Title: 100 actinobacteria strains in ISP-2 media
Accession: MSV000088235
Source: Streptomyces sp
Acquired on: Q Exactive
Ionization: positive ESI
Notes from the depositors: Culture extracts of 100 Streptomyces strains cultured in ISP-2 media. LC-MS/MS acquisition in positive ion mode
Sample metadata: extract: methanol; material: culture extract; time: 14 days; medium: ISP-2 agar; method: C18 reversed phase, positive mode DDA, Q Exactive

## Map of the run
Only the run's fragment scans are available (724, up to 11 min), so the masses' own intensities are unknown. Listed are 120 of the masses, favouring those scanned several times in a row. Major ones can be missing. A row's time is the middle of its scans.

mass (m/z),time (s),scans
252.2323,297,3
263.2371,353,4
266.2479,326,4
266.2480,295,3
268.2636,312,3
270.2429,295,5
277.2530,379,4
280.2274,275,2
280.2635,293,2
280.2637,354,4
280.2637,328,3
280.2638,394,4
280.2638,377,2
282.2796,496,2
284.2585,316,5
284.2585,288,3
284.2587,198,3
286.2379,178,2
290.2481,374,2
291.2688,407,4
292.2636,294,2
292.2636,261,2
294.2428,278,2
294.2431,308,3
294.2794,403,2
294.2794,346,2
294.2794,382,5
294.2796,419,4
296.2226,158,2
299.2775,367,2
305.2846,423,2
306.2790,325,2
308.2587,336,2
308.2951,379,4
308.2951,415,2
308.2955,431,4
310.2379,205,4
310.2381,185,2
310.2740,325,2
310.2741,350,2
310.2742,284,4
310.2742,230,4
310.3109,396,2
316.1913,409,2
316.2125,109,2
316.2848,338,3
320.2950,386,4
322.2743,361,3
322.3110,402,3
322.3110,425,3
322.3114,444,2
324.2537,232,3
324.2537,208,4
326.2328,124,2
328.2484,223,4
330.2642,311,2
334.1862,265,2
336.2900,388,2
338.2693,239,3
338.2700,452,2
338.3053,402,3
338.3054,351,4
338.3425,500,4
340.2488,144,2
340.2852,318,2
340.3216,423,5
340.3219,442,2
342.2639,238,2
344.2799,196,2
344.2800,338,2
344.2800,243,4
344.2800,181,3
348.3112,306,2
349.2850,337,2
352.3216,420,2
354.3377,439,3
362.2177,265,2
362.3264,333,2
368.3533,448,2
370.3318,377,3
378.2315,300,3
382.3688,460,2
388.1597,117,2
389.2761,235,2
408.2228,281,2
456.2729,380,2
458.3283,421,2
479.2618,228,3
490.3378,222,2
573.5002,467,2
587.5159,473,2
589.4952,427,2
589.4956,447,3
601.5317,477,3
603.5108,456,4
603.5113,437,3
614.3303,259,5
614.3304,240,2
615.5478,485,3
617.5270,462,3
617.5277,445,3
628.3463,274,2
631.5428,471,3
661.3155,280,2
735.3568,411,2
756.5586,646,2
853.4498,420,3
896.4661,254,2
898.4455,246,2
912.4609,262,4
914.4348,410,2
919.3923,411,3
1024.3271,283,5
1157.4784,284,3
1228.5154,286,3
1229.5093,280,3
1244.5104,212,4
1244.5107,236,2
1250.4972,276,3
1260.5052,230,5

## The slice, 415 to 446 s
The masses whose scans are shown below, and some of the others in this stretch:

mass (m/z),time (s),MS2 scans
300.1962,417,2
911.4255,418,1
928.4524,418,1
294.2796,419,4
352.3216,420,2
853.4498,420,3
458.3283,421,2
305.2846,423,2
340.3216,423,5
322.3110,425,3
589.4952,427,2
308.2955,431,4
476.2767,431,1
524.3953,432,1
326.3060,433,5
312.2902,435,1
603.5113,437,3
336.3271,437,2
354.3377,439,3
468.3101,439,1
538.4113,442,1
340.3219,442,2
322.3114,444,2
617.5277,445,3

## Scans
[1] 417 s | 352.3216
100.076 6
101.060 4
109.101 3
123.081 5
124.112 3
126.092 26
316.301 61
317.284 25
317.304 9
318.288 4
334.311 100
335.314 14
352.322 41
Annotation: Likely formula C22H41NO2 ([M+H]+, ion C22H42NO2+). Estimated probability 0.86.
Peak assignments: 100.076 C5H10NO+; 123.081 C8H11O+; 126.092 C7H12NO+; 316.301 C22H38N+ (2 H2O lost); 317.284 C22H37O+ (H2O + NH3 lost); 334.311 C22H40NO+ (H2O lost); 352.322 C22H42NO2+ (precursor)

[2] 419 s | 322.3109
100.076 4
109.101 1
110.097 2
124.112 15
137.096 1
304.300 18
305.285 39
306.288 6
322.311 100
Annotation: Composition C21H40NO+; not identified further. Estimated probability 0.94.
Peak assignments: 100.076 C5H10NO+; 110.097 C7H12N+; 124.112 C8H14N+; 304.300 C21H38N+ (H2O lost); 305.285 C21H37O+ (NH3 lost); 322.311 C21H40NO+ (precursor)

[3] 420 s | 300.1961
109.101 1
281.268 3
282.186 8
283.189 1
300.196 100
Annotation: Best ion formula, uncertain: C19H26NO2+. Estimated probability 0.82.
Possible structures for C19H25NO2 [M+H]+ (probability): nylidrin, CC(CCc1ccccc1)NC(C)C(O)c1ccc(O)cc1 13%; something else 87%
Peak assignments: 109.101 C8H13+; 282.186 C19H24NO+ (H2O lost); 300.196 C19H26NO2+ (precursor)

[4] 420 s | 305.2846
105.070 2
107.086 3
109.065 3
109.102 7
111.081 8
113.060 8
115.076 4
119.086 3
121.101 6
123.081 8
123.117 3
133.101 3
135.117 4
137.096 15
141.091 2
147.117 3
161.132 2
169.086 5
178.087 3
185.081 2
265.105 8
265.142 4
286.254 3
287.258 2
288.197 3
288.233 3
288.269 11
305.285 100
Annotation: Best ion formula, uncertain: C21H37O+. Estimated probability 0.56.
Peak assignments: 105.070 C8H9+; 107.086 C8H11+; 109.065 C7H9O+; 109.102 C8H13+; 111.081 C7H11O+; 119.086 C9H11+; 121.101 C9H13+; 123.081 C8H11O+; 123.117 C9H15+; 133.101 C10H13+; 135.117 C10H15+; 137.096 C9H13O+; 147.117 C11H15+; 161.132 C12H17+; 305.285 C21H37O+ (precursor)

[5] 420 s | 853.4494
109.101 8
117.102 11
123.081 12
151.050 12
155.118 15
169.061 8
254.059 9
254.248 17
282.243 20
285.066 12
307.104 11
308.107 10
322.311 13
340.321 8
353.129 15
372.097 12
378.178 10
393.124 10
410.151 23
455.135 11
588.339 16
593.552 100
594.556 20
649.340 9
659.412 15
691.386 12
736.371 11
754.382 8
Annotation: Small ions: 169.061 C7H9N2O3+, 155.118 C8H15N2O+, 123.081 C8H11O+, 117.102 C5H13N2O+, 109.101 C8H13+.

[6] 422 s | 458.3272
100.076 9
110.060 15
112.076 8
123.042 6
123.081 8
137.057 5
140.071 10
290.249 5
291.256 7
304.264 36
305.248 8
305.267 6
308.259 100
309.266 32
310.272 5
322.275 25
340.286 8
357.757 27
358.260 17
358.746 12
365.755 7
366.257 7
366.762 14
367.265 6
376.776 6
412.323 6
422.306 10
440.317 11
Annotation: Losses from the precursor: H2O to 440.317, 2 H2O to 422.306. Ranked ion formulas (unconfirmed): C28H44NO4+, score 0.89. If C28H44NO4+: assigned product ions: 440.317 C28H42NO3+, 422.306 C28H40NO2+, 412.323 C27H42NO2+, 367.265 C25H35O2+, 340.286 C20H38NO3+, 322.275 C20H36NO2+, 308.259 C19H34NO2+, 305.248 C20H33O2+, 304.264 C20H34NO+, 290.249 C19H32NO+, 140.071 C7H10NO2+, 123.081 C8H11O+, 112.076 C6H10NO+, 110.060 C6H8NO+, 100.076 C5H10NO+.

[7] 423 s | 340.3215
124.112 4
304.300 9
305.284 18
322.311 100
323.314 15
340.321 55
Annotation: Likely formula C21H41NO2 ([M+H]+, ion C21H42NO2+). Estimated probability 0.86.
Possible structures for C21H41NO2 [M+H]+ (probability): CCCCCCCCCCCCC1CC(O)CC2(CCCCN2)O1 (in silico) 10%; something else 90%
Peak assignments: 124.112 C8H14N+; 304.300 C21H38N+ (2 H2O lost); 305.284 C21H37O+ (H2O + NH3 lost); 322.311 C21H40NO+ (H2O lost); 340.321 C21H42NO2+ (precursor)

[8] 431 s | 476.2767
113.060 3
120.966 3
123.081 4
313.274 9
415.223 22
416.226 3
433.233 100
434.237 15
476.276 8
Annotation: C21H44NO7P, seen as [M+Na]+: LPE 16:0. Belongs to lysophosphatidylethanolamine.
Peak assignments: 313.274 C19H37O3+; 415.223 C19H37NaO6P+ (C2H7NO lost); 433.233 C19H39NaO7P+ (C2H5N lost); 476.276 C21H44NNaO7P+ (precursor)

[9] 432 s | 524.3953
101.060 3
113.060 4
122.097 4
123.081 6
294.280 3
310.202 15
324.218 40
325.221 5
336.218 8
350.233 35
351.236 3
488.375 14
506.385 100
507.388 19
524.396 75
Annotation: Best ion formula, uncertain: C30H54NO6+. Estimated probability 0.82.
Peak assignments: 113.060 C6H9O2+; 123.081 C8H11O+; 310.202 C17H28NO4+; 324.218 C18H30NO4+; 336.218 C19H30NO4+; 350.233 C20H32NO4+; 488.375 C30H50NO4+ (2 H2O lost); 506.385 C30H52NO5+ (H2O lost); 524.396 C30H54NO6+ (precursor)

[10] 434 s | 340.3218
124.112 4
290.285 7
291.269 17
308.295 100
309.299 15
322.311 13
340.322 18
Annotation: Likely formula C21H41NO2 ([M+H]+, ion C21H42NO2+). Estimated probability 0.85.
Peak assignments: 290.285 C20H36N+; 291.269 C20H35O+; 308.295 C20H38NO+ (CH4O lost); 322.311 C21H40NO+ (H2O lost); 340.322 C21H42NO2+ (precursor)

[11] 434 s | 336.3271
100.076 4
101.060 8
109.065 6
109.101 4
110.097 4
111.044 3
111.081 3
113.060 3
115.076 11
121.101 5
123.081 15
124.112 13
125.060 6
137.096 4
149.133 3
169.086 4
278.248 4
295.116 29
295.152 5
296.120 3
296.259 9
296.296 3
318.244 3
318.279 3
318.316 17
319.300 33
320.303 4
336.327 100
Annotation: Best ion formula, uncertain: C22H42NO+. This ion alone may not settle the call. Estimated probability 0.76.
Peak assignments: 100.076 C5H10NO+; 109.065 C7H9O+; 109.101 C8H13+; 110.097 C7H12N+; 111.081 C7H11O+; 121.101 C9H13+; 123.081 C8H11O+; 124.112 C8H14N+; 137.096 C9H13O+; 149.133 C11H17+; 278.248 C18H32NO+ (C4H10 lost); 296.296 C19H38NO+ (C3H4 lost); 318.316 C22H40N+ (H2O lost); 319.300 C22H39O+ (NH3 lost); 336.327 C22H42NO+ (precursor)

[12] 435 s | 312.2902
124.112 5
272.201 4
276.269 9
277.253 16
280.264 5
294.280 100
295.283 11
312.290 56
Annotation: Likely formula C19H37NO2 ([M+H]+, ion C19H38NO2+). Estimated probability 0.80.
Peak assignments: 124.112 C8H14N+; 276.269 C19H34N+ (2 H2O lost); 277.253 C19H33O+ (H2O + NH3 lost); 280.264 C18H34NO+ (CH4O lost); 294.280 C19H36NO+ (H2O lost); 312.290 C19H38NO2+ (precursor)

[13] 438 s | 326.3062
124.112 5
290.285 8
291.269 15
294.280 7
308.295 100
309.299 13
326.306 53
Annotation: Likely formula C20H39NO2 ([M+H]+, ion C20H40NO2+). Estimated probability 0.93.
Possible structures for C20H39NO2 [M+H]+ (probability): 2-amino-1-hydroxyicos-11-en-3-one, CCCCCCCCC=CCCCCCCCC(=O)C(N)CO 7%; CCCCCCCCCCCC1CC(O)CC2(CCCCN2)O1 (in silico) 3%; something else 90%
Peak assignments: 124.112 C8H14N+; 290.285 C20H36N+ (2 H2O lost); 291.269 C20H35O+ (H2O + NH3 lost); 294.280 C19H36NO+ (CH4O lost); 308.295 C20H38NO+ (H2O lost); 326.306 C20H40NO2+ (precursor)

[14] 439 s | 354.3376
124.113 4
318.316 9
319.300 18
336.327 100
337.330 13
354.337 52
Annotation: Likely formula C22H43NO2 ([M+H]+, ion C22H44NO2+). Estimated probability 0.91.
Possible structures for C22H43NO2 [M+H]+ (probability): 4-[[(Z)-octadec-9-enyl]amino]butanoic acid, CCCCCCCCC=CCCCCCCCCNCCCC(=O)O 10%; something else 90%
Peak assignments: 318.316 C22H40N+ (2 H2O lost); 319.300 C22H39O+ (H2O + NH3 lost); 336.327 C22H42NO+ (H2O lost); 354.337 C22H44NO2+ (precursor)

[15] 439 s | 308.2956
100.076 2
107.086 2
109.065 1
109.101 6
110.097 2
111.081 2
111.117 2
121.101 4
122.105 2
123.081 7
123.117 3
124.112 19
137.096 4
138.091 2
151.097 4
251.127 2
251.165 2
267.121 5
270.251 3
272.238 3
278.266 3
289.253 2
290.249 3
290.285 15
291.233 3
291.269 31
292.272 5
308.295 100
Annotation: Composition C20H38NO+; not identified further. Estimated probability 1.00.
Peak assignments: 100.076 C5H10NO+; 107.086 C8H11+; 109.065 C7H9O+; 109.101 C8H13+; 110.097 C7H12N+; 111.081 C7H11O+; 111.117 C8H15+; 121.101 C9H13+; 123.081 C8H11O+; 123.117 C9H15+; 124.112 C8H14N+; 137.096 C9H13O+; 138.091 C8H12NO+; 290.285 C20H36N+ (H2O lost); 291.269 C20H35O+ (NH3 lost); 308.295 C20H38NO+ (precursor)

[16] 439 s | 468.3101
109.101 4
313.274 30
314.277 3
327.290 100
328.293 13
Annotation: lysophosphatidylethanolamine; LPE 17:0; C22H46NO7P; [M+H]+.
Peak assignments: 313.274 C19H37O3+; 327.290 C20H39O3+

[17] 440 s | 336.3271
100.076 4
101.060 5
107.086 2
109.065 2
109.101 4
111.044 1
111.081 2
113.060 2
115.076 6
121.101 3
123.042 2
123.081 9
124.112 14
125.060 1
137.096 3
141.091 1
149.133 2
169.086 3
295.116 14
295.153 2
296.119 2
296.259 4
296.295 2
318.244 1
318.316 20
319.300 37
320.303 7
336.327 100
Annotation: Appears at about the same time as scan 14, and together they fit one molecule, C22H43NO2, as [M+H]+ there and [M+H-H2O]+ here. So this ion is probably C22H42NO+.
Peak assignments: 100.076 C5H10NO+; 107.086 C8H11+; 109.065 C7H9O+; 109.101 C8H13+; 111.081 C7H11O+; 121.101 C9H13+; 123.081 C8H11O+; 124.112 C8H14N+; 137.096 C9H13O+; 149.133 C11H17+; 296.295 C19H38NO+ (C3H4 lost); 318.316 C22H40N+ (H2O lost); 319.300 C22H39O+ (NH3 lost); 336.327 C22H42NO+ (precursor)

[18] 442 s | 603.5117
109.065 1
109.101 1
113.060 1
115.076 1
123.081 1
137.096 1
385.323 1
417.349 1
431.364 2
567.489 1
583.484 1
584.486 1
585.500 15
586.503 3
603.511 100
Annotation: Losses from the precursor: H2O to 585.500. Small ions: 123.081 C8H11O+, 113.060 C6H9O2+. Ranked ion formulas (unconfirmed): C35H72O5P+, score 0.36; C37H67N2O4+, score 0.35; C40H68NaO2+, score 0.28.

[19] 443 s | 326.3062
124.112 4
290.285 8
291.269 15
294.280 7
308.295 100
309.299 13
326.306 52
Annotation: Likely formula C20H39NO2 ([M+H]+, ion C20H40NO2+). Estimated probability 0.93.
Possible structures for C20H39NO2 [M+H]+ (probability): 2-amino-1-hydroxyicos-11-en-3-one, CCCCCCCCC=CCCCCCCCC(=O)C(N)CO 7%; CCCCCCCCCCCC1CC(O)CC2(CCCCN2)O1 (in silico) 3%; something else 90%
Peak assignments: 124.112 C8H14N+; 290.285 C20H36N+ (2 H2O lost); 291.269 C20H35O+ (H2O + NH3 lost); 294.280 C19H36NO+ (CH4O lost); 308.295 C20H38NO+ (H2O lost); 326.306 C20H40NO2+ (precursor)

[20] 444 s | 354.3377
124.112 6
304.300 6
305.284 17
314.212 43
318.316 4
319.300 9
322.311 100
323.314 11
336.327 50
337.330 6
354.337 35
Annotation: Best ion formula, uncertain: C22H44NO2+. Estimated probability 0.67.
Peak assignments: 124.112 C8H14N+; 304.300 C21H38N+; 305.284 C21H37O+; 318.316 C22H40N+ (2 H2O lost); 319.300 C22H39O+ (H2O + NH3 lost); 322.311 C21H40NO+ (CH4O lost); 336.327 C22H42NO+ (H2O lost); 354.337 C22H44NO2+ (precursor)

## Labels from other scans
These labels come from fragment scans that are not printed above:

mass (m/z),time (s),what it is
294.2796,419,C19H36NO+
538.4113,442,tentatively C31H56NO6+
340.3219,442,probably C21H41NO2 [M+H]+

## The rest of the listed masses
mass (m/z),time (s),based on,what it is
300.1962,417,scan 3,tentatively C19H26NO2+
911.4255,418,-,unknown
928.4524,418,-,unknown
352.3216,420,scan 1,probably C22H41NO2 [M+H]+
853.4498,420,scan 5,unknown
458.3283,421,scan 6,unknown
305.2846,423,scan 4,tentatively C21H37O+
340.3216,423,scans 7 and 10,probably C21H41NO2 [M+H]+
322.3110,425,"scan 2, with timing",probably [M+H-H2O]+ of the molecule that gives 340.3216 (C21H41NO2)
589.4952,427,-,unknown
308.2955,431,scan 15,C20H38NO+
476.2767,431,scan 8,"putatively LPE 16:0, C21H44NO7P [M+Na]+"
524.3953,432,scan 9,tentatively C30H54NO6+
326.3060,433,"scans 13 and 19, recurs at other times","probably C20H39NO2 [M+H]+ (perhaps background, or a peak's tail)"
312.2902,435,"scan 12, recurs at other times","probably C19H37NO2 [M+H]+ (perhaps background, or a peak's tail)"
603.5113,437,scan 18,unknown
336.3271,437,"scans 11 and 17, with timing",probably [M+H-H2O]+ of the molecule that gives 354.3377 (C22H43NO2)
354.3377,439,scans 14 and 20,probably C22H43NO2 [M+H]+
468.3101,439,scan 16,"LPE 17:0, C22H46NO7P [M+H]+"
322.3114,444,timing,probably [M+H-H2O]+ of the molecule that gives 340.3219 (C21H41NO2)
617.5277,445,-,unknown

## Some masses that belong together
- At 423 s, 2 masses probably come from one molecule, C21H41NO2: 340.3216 [M+H]+ and 322.3110 [M+H-H2O]+.
- At 439 s, 2 masses probably come from one molecule, C22H43NO2: 354.3377 [M+H]+ and 336.3271 [M+H-H2O]+.
- At 442 s, 2 masses probably come from one molecule, C21H41NO2: 340.3219 [M+H]+ and 322.3114 [M+H-H2O]+.